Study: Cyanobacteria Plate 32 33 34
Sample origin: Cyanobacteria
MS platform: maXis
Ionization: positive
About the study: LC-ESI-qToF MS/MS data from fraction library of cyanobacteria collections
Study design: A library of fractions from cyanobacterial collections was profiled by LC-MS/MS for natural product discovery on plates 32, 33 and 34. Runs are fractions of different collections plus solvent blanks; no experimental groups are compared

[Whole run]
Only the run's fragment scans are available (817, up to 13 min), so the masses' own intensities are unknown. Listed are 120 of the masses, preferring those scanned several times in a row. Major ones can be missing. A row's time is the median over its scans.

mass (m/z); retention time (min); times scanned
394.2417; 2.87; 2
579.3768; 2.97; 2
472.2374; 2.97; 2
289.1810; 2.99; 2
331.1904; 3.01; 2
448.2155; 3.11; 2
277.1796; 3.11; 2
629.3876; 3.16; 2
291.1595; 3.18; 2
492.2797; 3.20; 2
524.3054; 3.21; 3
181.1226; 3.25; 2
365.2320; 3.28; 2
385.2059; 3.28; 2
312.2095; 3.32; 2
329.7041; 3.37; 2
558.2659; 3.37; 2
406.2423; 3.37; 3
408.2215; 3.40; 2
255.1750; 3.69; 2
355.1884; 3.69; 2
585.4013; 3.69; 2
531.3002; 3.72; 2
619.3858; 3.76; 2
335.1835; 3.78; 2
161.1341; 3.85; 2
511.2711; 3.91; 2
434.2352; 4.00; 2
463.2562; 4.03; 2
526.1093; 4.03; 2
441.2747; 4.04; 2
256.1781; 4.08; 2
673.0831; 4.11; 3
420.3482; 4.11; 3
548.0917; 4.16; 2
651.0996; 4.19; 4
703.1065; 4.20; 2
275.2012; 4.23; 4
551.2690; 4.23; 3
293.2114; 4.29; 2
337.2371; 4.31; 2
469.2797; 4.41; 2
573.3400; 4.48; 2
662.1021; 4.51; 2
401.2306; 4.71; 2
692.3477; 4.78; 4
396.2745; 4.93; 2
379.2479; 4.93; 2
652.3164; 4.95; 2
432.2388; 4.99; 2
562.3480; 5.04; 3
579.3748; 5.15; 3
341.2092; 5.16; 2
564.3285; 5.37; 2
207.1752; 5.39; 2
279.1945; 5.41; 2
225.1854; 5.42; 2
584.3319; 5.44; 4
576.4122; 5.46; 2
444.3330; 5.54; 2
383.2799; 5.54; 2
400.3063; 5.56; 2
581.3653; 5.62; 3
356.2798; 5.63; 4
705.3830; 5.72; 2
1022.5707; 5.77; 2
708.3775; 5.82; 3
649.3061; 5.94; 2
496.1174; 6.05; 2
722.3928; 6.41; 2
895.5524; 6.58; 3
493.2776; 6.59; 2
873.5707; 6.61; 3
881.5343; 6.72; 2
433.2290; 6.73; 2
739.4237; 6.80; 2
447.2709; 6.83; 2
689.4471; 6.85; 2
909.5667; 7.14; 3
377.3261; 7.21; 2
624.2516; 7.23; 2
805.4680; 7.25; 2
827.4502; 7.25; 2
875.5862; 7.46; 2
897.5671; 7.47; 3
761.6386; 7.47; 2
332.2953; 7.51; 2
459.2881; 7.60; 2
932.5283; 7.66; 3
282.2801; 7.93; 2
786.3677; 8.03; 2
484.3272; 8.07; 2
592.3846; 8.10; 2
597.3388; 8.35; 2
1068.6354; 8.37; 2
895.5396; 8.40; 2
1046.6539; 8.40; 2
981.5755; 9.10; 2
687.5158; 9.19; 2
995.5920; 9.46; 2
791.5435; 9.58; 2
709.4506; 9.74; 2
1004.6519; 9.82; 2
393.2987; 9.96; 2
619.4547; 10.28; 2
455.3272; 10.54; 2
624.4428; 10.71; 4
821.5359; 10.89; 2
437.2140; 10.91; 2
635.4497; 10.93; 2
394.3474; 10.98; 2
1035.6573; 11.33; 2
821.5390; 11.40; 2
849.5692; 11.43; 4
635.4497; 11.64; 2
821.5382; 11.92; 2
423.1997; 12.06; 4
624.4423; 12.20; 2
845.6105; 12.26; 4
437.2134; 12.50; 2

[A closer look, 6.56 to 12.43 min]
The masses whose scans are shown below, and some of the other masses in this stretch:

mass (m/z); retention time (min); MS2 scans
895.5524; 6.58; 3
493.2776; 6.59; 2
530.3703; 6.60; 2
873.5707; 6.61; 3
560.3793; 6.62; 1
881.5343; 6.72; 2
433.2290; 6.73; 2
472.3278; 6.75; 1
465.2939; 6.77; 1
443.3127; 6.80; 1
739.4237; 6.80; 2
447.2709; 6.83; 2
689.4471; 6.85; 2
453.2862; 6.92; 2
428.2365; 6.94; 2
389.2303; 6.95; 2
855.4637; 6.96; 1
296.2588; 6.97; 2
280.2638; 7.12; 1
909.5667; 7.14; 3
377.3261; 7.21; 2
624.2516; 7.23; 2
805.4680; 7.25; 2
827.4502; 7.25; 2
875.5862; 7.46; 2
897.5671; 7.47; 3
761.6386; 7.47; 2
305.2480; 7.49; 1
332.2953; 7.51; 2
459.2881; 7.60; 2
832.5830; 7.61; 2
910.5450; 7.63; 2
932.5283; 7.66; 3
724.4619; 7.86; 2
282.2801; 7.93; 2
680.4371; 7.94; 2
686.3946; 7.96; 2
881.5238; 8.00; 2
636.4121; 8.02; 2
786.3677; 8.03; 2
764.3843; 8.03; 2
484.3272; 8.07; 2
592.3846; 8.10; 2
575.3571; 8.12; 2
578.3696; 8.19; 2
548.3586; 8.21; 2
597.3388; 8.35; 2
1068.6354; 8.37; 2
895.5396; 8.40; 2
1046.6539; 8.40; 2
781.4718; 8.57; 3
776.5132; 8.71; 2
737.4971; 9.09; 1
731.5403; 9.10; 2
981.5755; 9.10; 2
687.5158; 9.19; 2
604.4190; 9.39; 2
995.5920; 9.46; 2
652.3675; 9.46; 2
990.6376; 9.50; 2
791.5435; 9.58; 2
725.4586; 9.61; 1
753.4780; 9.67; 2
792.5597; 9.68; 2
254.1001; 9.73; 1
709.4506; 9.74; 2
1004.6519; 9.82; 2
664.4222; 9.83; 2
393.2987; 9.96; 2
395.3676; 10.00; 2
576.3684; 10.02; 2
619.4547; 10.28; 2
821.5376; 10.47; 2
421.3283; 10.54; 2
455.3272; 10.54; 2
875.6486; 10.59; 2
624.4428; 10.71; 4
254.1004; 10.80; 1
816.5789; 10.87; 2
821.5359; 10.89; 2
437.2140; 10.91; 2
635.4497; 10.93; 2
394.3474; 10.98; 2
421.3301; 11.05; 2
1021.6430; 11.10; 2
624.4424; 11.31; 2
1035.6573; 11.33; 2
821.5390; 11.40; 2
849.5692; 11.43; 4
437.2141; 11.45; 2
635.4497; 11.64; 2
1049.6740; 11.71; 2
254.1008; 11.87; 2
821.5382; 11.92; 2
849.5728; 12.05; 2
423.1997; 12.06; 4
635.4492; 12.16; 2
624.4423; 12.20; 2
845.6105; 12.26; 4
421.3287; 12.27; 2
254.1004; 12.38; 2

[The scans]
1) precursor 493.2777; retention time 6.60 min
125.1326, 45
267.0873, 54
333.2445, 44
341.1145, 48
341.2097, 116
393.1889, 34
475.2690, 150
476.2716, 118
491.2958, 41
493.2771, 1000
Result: Low-mass fragments fit 125.1326 C9H17+.

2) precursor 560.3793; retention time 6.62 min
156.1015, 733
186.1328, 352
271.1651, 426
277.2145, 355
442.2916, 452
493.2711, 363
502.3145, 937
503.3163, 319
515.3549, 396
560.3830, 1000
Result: Best ion formula, uncertain: C29H54NO9+. This scan alone may not settle the call. Estimated probability 0.88.

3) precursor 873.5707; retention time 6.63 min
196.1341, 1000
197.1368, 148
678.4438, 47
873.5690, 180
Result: Best ion formula, uncertain: C46H77N6O10+. Estimated probability 0.60.

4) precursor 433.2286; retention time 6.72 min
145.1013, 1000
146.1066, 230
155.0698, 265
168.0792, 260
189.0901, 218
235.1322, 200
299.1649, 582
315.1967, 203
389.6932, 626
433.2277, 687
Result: Low-mass fragments fit 145.1013 C11H13+.

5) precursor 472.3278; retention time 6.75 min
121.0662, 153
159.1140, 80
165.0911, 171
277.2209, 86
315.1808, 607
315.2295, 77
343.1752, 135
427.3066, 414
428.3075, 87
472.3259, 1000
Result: Ion C25H46NO7+, likely [M+NH4]+ of C25H42O7; structure open. Estimated probability 0.85.
Structure candidates for C25H42O7 [M+NH4]+, most likely first: CC(C)(C)CC(C)(C)c1ccc(OCCOCCOCCOCCOCCOC=O)cc1 (in silico), p=19% | CCCCCCCCOCCOCCOCCOCCOCCOc1ccc(C=O)cc1, p=3% | something else, p=78%

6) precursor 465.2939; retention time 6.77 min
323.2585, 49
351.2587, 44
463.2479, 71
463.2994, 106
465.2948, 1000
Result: Best ion formula, uncertain: C23H42N2NaO6+. Another ion of the same compound would help confirm this.

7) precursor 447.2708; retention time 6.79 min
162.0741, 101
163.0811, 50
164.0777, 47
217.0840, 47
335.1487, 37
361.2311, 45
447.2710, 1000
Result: Best ion formula, uncertain: C24H40NaO6+. This scan alone may not settle the call.

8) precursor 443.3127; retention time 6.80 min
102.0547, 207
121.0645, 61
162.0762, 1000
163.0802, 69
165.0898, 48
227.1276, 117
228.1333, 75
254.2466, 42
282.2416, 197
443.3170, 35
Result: Assigned product ions: 282.2416 C17H32NO2+, 227.1276 C12H19O4+, 162.0762 C6H12NO4+, 102.0547 C4H8NO2+. Best ion formula, uncertain: C23H43N2O6+. Estimated probability 0.71. Likely class: Carboxylic acids and derivatives.

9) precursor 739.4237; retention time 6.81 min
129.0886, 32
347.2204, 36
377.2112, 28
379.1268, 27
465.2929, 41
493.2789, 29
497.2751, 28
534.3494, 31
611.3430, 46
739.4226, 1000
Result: Ion C37H64NaO13+, likely [M+Na]+ of C37H64O13; structure open. Another ion of the same compound would help confirm this. Estimated probability 0.71.

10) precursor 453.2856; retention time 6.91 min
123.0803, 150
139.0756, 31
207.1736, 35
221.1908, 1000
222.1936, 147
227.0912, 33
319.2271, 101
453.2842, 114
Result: Best ion formula, uncertain: C25H41O7+. Estimated probability 0.51.

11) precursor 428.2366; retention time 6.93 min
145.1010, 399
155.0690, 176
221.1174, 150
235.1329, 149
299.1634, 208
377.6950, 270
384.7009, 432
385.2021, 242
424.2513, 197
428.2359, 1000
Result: Low-mass fragments fit 145.1010 C11H13+.

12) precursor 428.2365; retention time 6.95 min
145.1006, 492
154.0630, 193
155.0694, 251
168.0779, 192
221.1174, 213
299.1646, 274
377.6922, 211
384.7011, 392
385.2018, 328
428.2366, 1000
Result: Low-mass fragments fit 145.1006 C11H13+.

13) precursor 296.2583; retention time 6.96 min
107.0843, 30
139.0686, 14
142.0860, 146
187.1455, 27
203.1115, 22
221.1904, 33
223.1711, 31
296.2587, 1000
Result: Best ion formula, uncertain: C18H34NO2+. This scan alone may not settle the call. Estimated probability 0.76.

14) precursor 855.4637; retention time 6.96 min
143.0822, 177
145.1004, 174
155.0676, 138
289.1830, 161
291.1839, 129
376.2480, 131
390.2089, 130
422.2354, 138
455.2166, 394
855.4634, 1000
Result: Low-mass fragments fit 145.1004 C11H13+.

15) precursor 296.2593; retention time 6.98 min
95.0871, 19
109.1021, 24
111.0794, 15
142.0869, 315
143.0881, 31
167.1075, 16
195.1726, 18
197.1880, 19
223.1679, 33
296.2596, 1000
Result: Best ion formula, uncertain: C18H34NO2+. Estimated probability 0.77.

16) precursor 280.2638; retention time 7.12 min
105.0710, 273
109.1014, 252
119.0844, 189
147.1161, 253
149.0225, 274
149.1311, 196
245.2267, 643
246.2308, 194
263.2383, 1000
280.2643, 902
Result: Fragments: 263.2383 C18H31O+, 245.2267 C18H29+, 147.1161 C11H15+. Probably FA 18:2 amide, C18H33NO, as [M+H]+. Estimated probability 0.71.

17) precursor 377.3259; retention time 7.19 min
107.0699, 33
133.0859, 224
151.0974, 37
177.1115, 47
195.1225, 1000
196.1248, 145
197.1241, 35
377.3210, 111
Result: [M+H]+ of C21H44O5; a weak lead is 2-[2-[2-(2-tridecoxyethoxy)ethoxy]ethoxy]ethanol, CCCCCCCCCCCCCOCCOCCOCCOCCO or something close to it. Estimated probability 0.57. Likely class: Organooxygen compounds.

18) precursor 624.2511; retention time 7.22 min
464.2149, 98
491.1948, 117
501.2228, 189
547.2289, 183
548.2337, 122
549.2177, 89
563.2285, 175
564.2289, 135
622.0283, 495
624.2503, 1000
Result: Neutral losses: C2H4O2 to 564.2289, C2H5NO2 to 549.2177.

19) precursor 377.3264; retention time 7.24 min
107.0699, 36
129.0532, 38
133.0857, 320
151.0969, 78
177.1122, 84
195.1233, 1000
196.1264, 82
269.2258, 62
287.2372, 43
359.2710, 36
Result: Fragment formulas: 195.1233 C8H19O5+, 151.0969 C6H15O4+. [M+H]+ of C21H44O5; a weak lead is 2-[2-[2-(2-tridecoxyethoxy)ethoxy]ethoxy]ethanol, CCCCCCCCCCCCCOCCOCCOCCOCCO or something close to it. Estimated probability 0.55. Likely class: Organooxygen compounds.

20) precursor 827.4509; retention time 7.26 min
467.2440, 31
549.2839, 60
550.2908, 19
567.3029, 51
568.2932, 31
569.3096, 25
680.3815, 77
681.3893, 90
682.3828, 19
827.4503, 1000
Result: Best ion formula, uncertain: C42H68KN4O10+. Another ion of the same compound would help confirm this. Estimated probability 0.52.

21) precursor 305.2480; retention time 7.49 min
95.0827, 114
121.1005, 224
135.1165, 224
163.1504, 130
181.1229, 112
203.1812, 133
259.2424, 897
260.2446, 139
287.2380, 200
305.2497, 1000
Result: Ion C20H33O2+, likely [M+H]+ of C20H32O2; structure open. Estimated probability 0.77.
Structure candidates for C20H32O2 [M+H]+, most likely first: 8-Abietenic acid, CC(C)C1CCC2=C(CCC3C(C)(C(=O)O)CCCC23C)C1, p=15% | Copalic acid, C=C1CCC2C(C)(C)CCCC2(C)C1CCC(C)=CC(=O)O, p=10% | Dihydroisopimaric acid, CCC1(C)CCC2C(=CCC3C(C)(C(=O)O)CCCC23C)C1, p=4% | something else, p=71%

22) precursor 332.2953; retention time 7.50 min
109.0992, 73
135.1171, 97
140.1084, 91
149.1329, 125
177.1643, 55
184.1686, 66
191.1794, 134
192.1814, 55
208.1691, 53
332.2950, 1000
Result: Ion C22H38NO+, likely [M+H]+ of C22H37NO; structure open. Estimated probability 0.72.
Structure candidates for C22H37NO [M+H]+, most likely first: CC(=O)NCC=C(C)CCC=C(C)CCC=C(C)CCC=C(C)C, p=21% | something else, p=79%

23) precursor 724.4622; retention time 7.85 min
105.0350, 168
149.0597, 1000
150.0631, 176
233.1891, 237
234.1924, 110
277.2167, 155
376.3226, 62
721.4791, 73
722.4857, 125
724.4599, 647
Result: [M+NH4]+ of C39H62O11; a weak lead is CCCCCCCCc1ccc(OCCOCCOCCOCCOCCOCCOCCOCCOCCOC(=O)c2ccccc2)cc1 or something close to it. Estimated probability 0.52. Likely class: Benzene and substituted derivatives. This scan alone may not settle the call.
Structure candidates for C39H62O11 [M+NH4]+, most likely first: CCCCCCCCc1ccc(OCCOCCOCCOCCOCCOCCOCCOCCOCCOC(=O)c2ccccc2)cc1, p=39% | CC(C)(C)CC(C)(C)c1ccc(OCCOCCOCCOCCOCCOCCOCCOCCOCCOC(=O)c2ccccc2)cc1 (in silico), p=7% | something else, p=54%

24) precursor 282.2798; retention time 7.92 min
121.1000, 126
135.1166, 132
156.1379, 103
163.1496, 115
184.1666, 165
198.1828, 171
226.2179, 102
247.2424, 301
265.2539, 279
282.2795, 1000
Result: Peaks explained: 265.2539 C18H33O+, 247.2424 C18H31+, 135.1166 C10H15+. Probably FA 18:1 amide, C18H35NO, as [M+H]+.

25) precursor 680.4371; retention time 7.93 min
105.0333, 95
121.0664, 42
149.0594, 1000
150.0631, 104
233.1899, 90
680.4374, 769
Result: Tentatively CCCCCCCCc1ccc(OCCOCCOCCOCCOCCOCCOCCOCCOC(=O)c2ccccc2)cc1 (C37H58O10, [M+NH4]+). Estimated probability 0.67.
Structure candidates for C37H58O10 [M+NH4]+, most likely first: CCCCCCCCc1ccc(OCCOCCOCCOCCOCCOCCOCCOCCOC(=O)c2ccccc2)cc1, p=67% | something else, p=33%

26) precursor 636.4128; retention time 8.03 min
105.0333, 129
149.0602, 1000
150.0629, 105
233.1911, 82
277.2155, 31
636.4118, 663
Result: Assigned product ions: 233.1911 C16H25O+, 149.0602 C9H9O2+, 105.0333 C7H5O+. Ion C35H58NO9+, likely [M+NH4]+ of C35H54O9; structure open. Estimated probability 0.89. Likely class: Benzene and substituted derivatives.
Structure candidates for C35H54O9 [M+NH4]+, most likely first: CC(C)(C)CC(C)(C)c1ccc(OCCOCCOCCOCCOCCOCCOCCOC(=O)c2ccccc2)cc1 (in silico), p=17% | CCCCCCCCc1ccc(OCCOCCOCCOCCOCCOCCOCCOC(=O)c2ccccc2)cc1, p=4% | something else, p=79%

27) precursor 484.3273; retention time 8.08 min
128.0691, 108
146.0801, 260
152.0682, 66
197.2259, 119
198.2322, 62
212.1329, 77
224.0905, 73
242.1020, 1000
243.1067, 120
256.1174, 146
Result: Best ion formula, uncertain: C26H46NO7+. Estimated probability 0.65.

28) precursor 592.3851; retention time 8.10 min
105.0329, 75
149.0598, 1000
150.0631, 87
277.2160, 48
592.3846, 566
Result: Assigned product ions: 277.2160 C18H29O2+, 149.0598 C9H9O2+, 105.0329 C7H5O+. Ion C33H54NO8+, likely [M+NH4]+ of C33H50O8; structure open. Estimated probability 0.99. Likely class: Benzene and substituted derivatives.
Structure candidates for C33H50O8 [M+NH4]+, most likely first: CCCCCCCCc1ccc(OCCOCCOCCOCCOCCOCCOC(=O)c2ccccc2)cc1, p=16% | CC(C)(C)CC(C)(C)c1ccc(OCCOCCOCCOCCOCCOCCOC(=O)c2ccccc2)cc1 (in silico), p=15% | something else, p=69%

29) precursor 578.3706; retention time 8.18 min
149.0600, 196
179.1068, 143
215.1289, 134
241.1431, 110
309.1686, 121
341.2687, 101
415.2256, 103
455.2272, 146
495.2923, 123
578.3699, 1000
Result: Best ion formula, uncertain: C32H52NO8+. Another ion of the same compound would help confirm this. Estimated probability 0.63.

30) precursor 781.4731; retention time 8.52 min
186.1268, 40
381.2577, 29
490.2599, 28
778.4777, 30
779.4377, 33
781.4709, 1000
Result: Best ion formula, uncertain: C40H70NaO13+. Another ion of the same compound would help confirm this.

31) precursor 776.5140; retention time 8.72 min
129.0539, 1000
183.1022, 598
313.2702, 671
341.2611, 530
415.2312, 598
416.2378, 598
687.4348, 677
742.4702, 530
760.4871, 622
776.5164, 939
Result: Best ion formula, uncertain: C40H74NO13+. This scan alone may not settle the call. Estimated probability 0.79.

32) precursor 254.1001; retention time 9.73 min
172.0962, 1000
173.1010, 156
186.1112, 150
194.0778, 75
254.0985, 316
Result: Ion C10H17NNaO5+, likely [M+Na]+ of C10H17NO5; structure open. Estimated probability 0.91. Likely class: Carboxylic acids and derivatives.
Structure candidates for C10H17NO5 [M+Na]+, most likely first: 2-[acetyl(2-acetyloxyethyl)amino]ethyl acetate, CC(=O)OCCN(CCOC(C)=O)C(C)=O, p=42% | (2-acetamido-3-acetyloxybutyl) acetate, CC(=O)NC(COC(C)=O)C(C)OC(C)=O, p=4% | CC(=O)OCC(COC(C)=O)N(C)C(C)=O (in silico), p=3% | something else, p=51%

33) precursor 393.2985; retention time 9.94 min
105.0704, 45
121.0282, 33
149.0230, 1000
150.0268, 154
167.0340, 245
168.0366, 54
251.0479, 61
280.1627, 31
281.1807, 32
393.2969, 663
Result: Ion C22H42NaO4+, likely [M+Na]+ of C22H42O4; structure open.

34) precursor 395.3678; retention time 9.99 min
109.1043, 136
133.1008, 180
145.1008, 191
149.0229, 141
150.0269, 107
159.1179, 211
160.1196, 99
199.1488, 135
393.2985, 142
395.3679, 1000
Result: Best ion formula, uncertain: C29H47+. This scan alone may not settle the call.

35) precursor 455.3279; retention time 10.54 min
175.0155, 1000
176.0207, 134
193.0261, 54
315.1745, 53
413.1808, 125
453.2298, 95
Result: Best ion formula, uncertain: C26H48O4P+. Estimated probability 0.79.
Structure candidates for C26H47O4P [M+H]+, most likely first: bis(8-methylnonyl) phenyl phosphate, CC(C)CCCCCCCOP(=O)(OCCCCCCCC(C)C)Oc1ccccc1, p=15% | didecyl phenyl phosphate, CCCCCCCCCCOP(=O)(OCCCCCCCCCC)Oc1ccccc1, p=8% | something else, p=77%

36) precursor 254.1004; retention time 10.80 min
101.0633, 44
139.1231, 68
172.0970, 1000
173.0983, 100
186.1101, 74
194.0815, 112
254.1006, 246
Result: Assigned ions: 194.0815 C10H12NO3+, 172.0970 C8H14NO3+. Ion C10H17NNaO5+, likely [M+Na]+ of C10H17NO5; structure open. Estimated probability 0.91. Likely class: Carboxylic acids and derivatives.
Structure candidates for C10H17NO5 [M+Na]+, most likely first: 2-[acetyl(2-acetyloxyethyl)amino]ethyl acetate, CC(=O)OCCN(CCOC(C)=O)C(C)=O, p=42% | (2-acetamido-3-acetyloxybutyl) acetate, CC(=O)NC(COC(C)=O)C(C)OC(C)=O, p=4% | CC(=O)OCC(COC(C)=O)N(C)C(C)=O (in silico), p=3% | something else, p=51%

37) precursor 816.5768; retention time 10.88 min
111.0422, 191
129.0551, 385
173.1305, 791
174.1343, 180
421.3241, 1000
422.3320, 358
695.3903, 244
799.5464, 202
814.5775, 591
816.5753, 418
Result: Neutral losses: NH3 to 799.5464. Low-mass fragments fit 129.0551 C6H9O3+.

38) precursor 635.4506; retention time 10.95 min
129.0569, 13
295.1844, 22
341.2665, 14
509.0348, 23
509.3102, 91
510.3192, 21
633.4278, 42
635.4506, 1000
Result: Ion C35H64NaO8+, likely [M+Na]+ of C35H64O8; structure open. This scan alone may not settle the call. Estimated probability 0.82.

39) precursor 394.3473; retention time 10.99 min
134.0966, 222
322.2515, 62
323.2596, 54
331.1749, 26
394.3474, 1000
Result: [M+H]+ of C28H43N; a weak lead is DODPA, CC(C)(C)CC(C)(C)c1ccc(Nc2ccc(C(C)(C)CC(C)(C)C)cc2)cc1 or something close to it. Estimated probability 0.59. Likely class: Benzene and substituted derivatives.
Structure candidates for C28H43N [M+H]+, most likely first: DODPA, CC(C)(C)CC(C)(C)c1ccc(Nc2ccc(C(C)(C)CC(C)(C)C)cc2)cc1, p=47% | CCCCCC(C)(C)c1ccc(Nc2ccc(C(C)(C)CCCCC)cc2)cc1, p=16% | CCC(C)(C)C(C)(C)c1ccc(Nc2ccc(C(C)(C)C(C)(C)CC)cc2)cc1, p=7% | CC(C)CCC(C)(C)c1ccc(Nc2ccc(C(C)(C)CC(C)(C)C)cc2)cc1, p=3% | something else, p=27%

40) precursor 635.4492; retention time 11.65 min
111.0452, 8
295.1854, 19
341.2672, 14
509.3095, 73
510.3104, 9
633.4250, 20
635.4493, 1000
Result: Ion C35H64NaO8+, likely [M+Na]+ of C35H64O8; structure open. Estimated probability 0.91. Likely class: Fatty Acyls. This scan alone may not settle the call.

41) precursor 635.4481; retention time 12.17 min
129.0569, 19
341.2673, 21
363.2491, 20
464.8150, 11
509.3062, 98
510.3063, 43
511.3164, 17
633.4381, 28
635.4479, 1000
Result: Ion C35H64NaO8+, likely [M+Na]+ of C35H64O8; structure open. Estimated probability 0.90. Likely class: Fatty Acyls. This scan alone may not settle the call.

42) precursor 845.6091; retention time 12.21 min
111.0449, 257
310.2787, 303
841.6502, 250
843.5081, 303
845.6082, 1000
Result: Best ion formula, uncertain: C48H86NaO10+. Another ion of the same compound would help confirm this.

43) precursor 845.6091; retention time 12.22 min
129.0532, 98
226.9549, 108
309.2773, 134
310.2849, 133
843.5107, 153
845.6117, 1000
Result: Best ion formula, uncertain: C48H86NaO10+. Another ion of the same compound would help confirm this. Estimated probability 0.71.

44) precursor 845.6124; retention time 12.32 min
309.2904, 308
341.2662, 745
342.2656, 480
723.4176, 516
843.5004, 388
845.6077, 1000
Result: Best ion formula, uncertain: C48H86NaO10+. Another ion of the same compound would help confirm this.

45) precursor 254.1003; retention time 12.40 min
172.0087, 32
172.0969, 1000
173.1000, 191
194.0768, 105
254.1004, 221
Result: Best ion formula, uncertain: C10H17NNaO5+. Estimated probability 0.73. Likely class: Carboxylic acids and derivatives. This scan alone may not settle the call.
Structure candidates for C10H17NO5 [M+Na]+, most likely first: 2-[acetyl(2-acetyloxyethyl)amino]ethyl acetate, CC(=O)OCCN(CCOC(C)=O)C(C)=O, p=25% | CC(=O)OC1CN2CCC(O)C2C(O)C1O, p=5% | (2-acetamido-3-acetyloxy-2-methylpropyl) acetate, CC(=O)NC(C)(COC(C)=O)COC(C)=O, p=3% | something else, p=67%

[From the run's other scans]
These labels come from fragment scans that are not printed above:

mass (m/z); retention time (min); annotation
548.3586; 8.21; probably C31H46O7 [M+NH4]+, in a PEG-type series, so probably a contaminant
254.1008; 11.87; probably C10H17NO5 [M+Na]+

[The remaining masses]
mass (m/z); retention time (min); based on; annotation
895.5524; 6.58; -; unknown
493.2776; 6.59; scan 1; unknown
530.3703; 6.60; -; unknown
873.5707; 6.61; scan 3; tentatively C46H77N6O10+
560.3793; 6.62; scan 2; tentatively C29H54NO9+
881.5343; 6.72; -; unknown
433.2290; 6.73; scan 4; unknown
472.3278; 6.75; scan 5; probably C25H42O7 [M+NH4]+
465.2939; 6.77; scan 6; tentatively C23H42N2NaO6+
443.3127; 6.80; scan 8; tentatively C23H43N2O6+
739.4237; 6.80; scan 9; probably C37H64O13 [M+Na]+
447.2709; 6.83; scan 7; tentatively C24H40NaO6+
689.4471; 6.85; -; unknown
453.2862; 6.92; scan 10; tentatively C25H41O7+
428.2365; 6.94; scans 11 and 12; unknown
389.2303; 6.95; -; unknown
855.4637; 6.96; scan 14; unknown
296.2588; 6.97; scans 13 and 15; tentatively C18H34NO2+
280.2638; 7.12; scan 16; likely FA 18:2 amide, C18H33NO [M+H]+
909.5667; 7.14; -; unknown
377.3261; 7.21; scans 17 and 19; tentatively 2-[2-[2-(2-tridecoxyethoxy)ethoxy]ethoxy]ethanol or an isomer, C21H44O5 [M+H]+, usually a lab contaminant
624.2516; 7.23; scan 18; unknown
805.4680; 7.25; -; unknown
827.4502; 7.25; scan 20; tentatively C42H68KN4O10+
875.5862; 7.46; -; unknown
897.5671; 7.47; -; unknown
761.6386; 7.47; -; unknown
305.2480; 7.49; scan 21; probably C20H32O2 [M+H]+
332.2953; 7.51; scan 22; probably C22H37NO [M+H]+
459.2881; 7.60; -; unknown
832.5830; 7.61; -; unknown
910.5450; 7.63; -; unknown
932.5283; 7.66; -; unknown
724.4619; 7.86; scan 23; tentatively CCCCCCCCc1ccc(OCCOCCOCCOCCOCCOCCOCCOCCOCCOC(=O)c2ccccc2)cc1 or an isomer, C39H62O11 [M+NH4]+, usually a lab contaminant
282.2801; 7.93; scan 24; likely FA 18:1 amide, C18H35NO [M+H]+, usually a lab contaminant
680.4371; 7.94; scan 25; tentatively CCCCCCCCc1ccc(OCCOCCOCCOCCOCCOCCOCCOCCOC(=O)c2ccccc2)cc1, C37H58O10 [M+NH4]+, usually a lab contaminant
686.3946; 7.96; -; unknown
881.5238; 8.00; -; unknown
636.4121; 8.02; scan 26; probably C35H54O9 [M+NH4]+, in a PEG-type series, so probably a contaminant
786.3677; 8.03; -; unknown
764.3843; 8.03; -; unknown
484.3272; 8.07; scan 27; tentatively C26H46NO7+
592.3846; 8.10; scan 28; probably C33H50O8 [M+NH4]+, in a PEG-type series, so probably a contaminant
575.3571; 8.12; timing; probably [M+H]+ of the molecule that gives 592.3846 (C33H50O8), in a PEG-type series, so probably a contaminant
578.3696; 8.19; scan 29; tentatively C32H52NO8+
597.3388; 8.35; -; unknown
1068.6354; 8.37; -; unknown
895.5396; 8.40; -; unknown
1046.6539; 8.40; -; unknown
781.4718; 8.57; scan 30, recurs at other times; tentatively C40H70NaO13+ (perhaps background, or a peak's tail)
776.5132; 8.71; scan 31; tentatively C40H74NO13+
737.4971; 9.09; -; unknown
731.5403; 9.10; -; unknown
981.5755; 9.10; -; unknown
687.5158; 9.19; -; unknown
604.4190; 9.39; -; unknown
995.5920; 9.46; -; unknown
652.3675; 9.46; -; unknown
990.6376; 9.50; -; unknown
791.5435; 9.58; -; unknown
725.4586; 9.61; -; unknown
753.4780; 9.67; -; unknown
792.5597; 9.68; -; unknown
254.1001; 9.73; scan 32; probably C10H17NO5 [M+Na]+
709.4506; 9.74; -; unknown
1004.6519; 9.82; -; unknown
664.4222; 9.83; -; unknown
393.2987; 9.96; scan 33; probably C22H42O4 [M+Na]+
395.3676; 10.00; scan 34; tentatively C29H47+
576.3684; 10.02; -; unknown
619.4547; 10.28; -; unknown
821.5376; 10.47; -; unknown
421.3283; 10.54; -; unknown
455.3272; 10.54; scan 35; tentatively C26H48O4P+
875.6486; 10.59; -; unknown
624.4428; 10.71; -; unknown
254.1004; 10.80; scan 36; probably C10H17NO5 [M+Na]+
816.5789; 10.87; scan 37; unknown
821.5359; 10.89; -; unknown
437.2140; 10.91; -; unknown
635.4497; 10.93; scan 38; probably C35H64O8 [M+Na]+
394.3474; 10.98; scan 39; tentatively DODPA or an isomer, C28H43N [M+H]+, usually a lab contaminant
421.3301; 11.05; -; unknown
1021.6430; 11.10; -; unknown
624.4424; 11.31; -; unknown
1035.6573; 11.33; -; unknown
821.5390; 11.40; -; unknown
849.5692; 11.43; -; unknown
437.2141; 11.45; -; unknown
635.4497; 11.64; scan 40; probably C35H64O8 [M+Na]+
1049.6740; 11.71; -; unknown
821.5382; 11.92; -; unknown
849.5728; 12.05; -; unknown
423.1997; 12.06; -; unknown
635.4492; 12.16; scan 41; probably C35H64O8 [M+Na]+
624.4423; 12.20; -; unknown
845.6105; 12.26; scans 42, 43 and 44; tentatively C48H86NaO10+
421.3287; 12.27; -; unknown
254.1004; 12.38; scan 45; tentatively C10H17NNaO5+

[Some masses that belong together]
- At 8.10 min, 2 masses probably come from one molecule, C33H50O8, in a PEG-type series, so probably a contaminant: 592.3846 [M+NH4]+ and 575.3571 [M+H]+.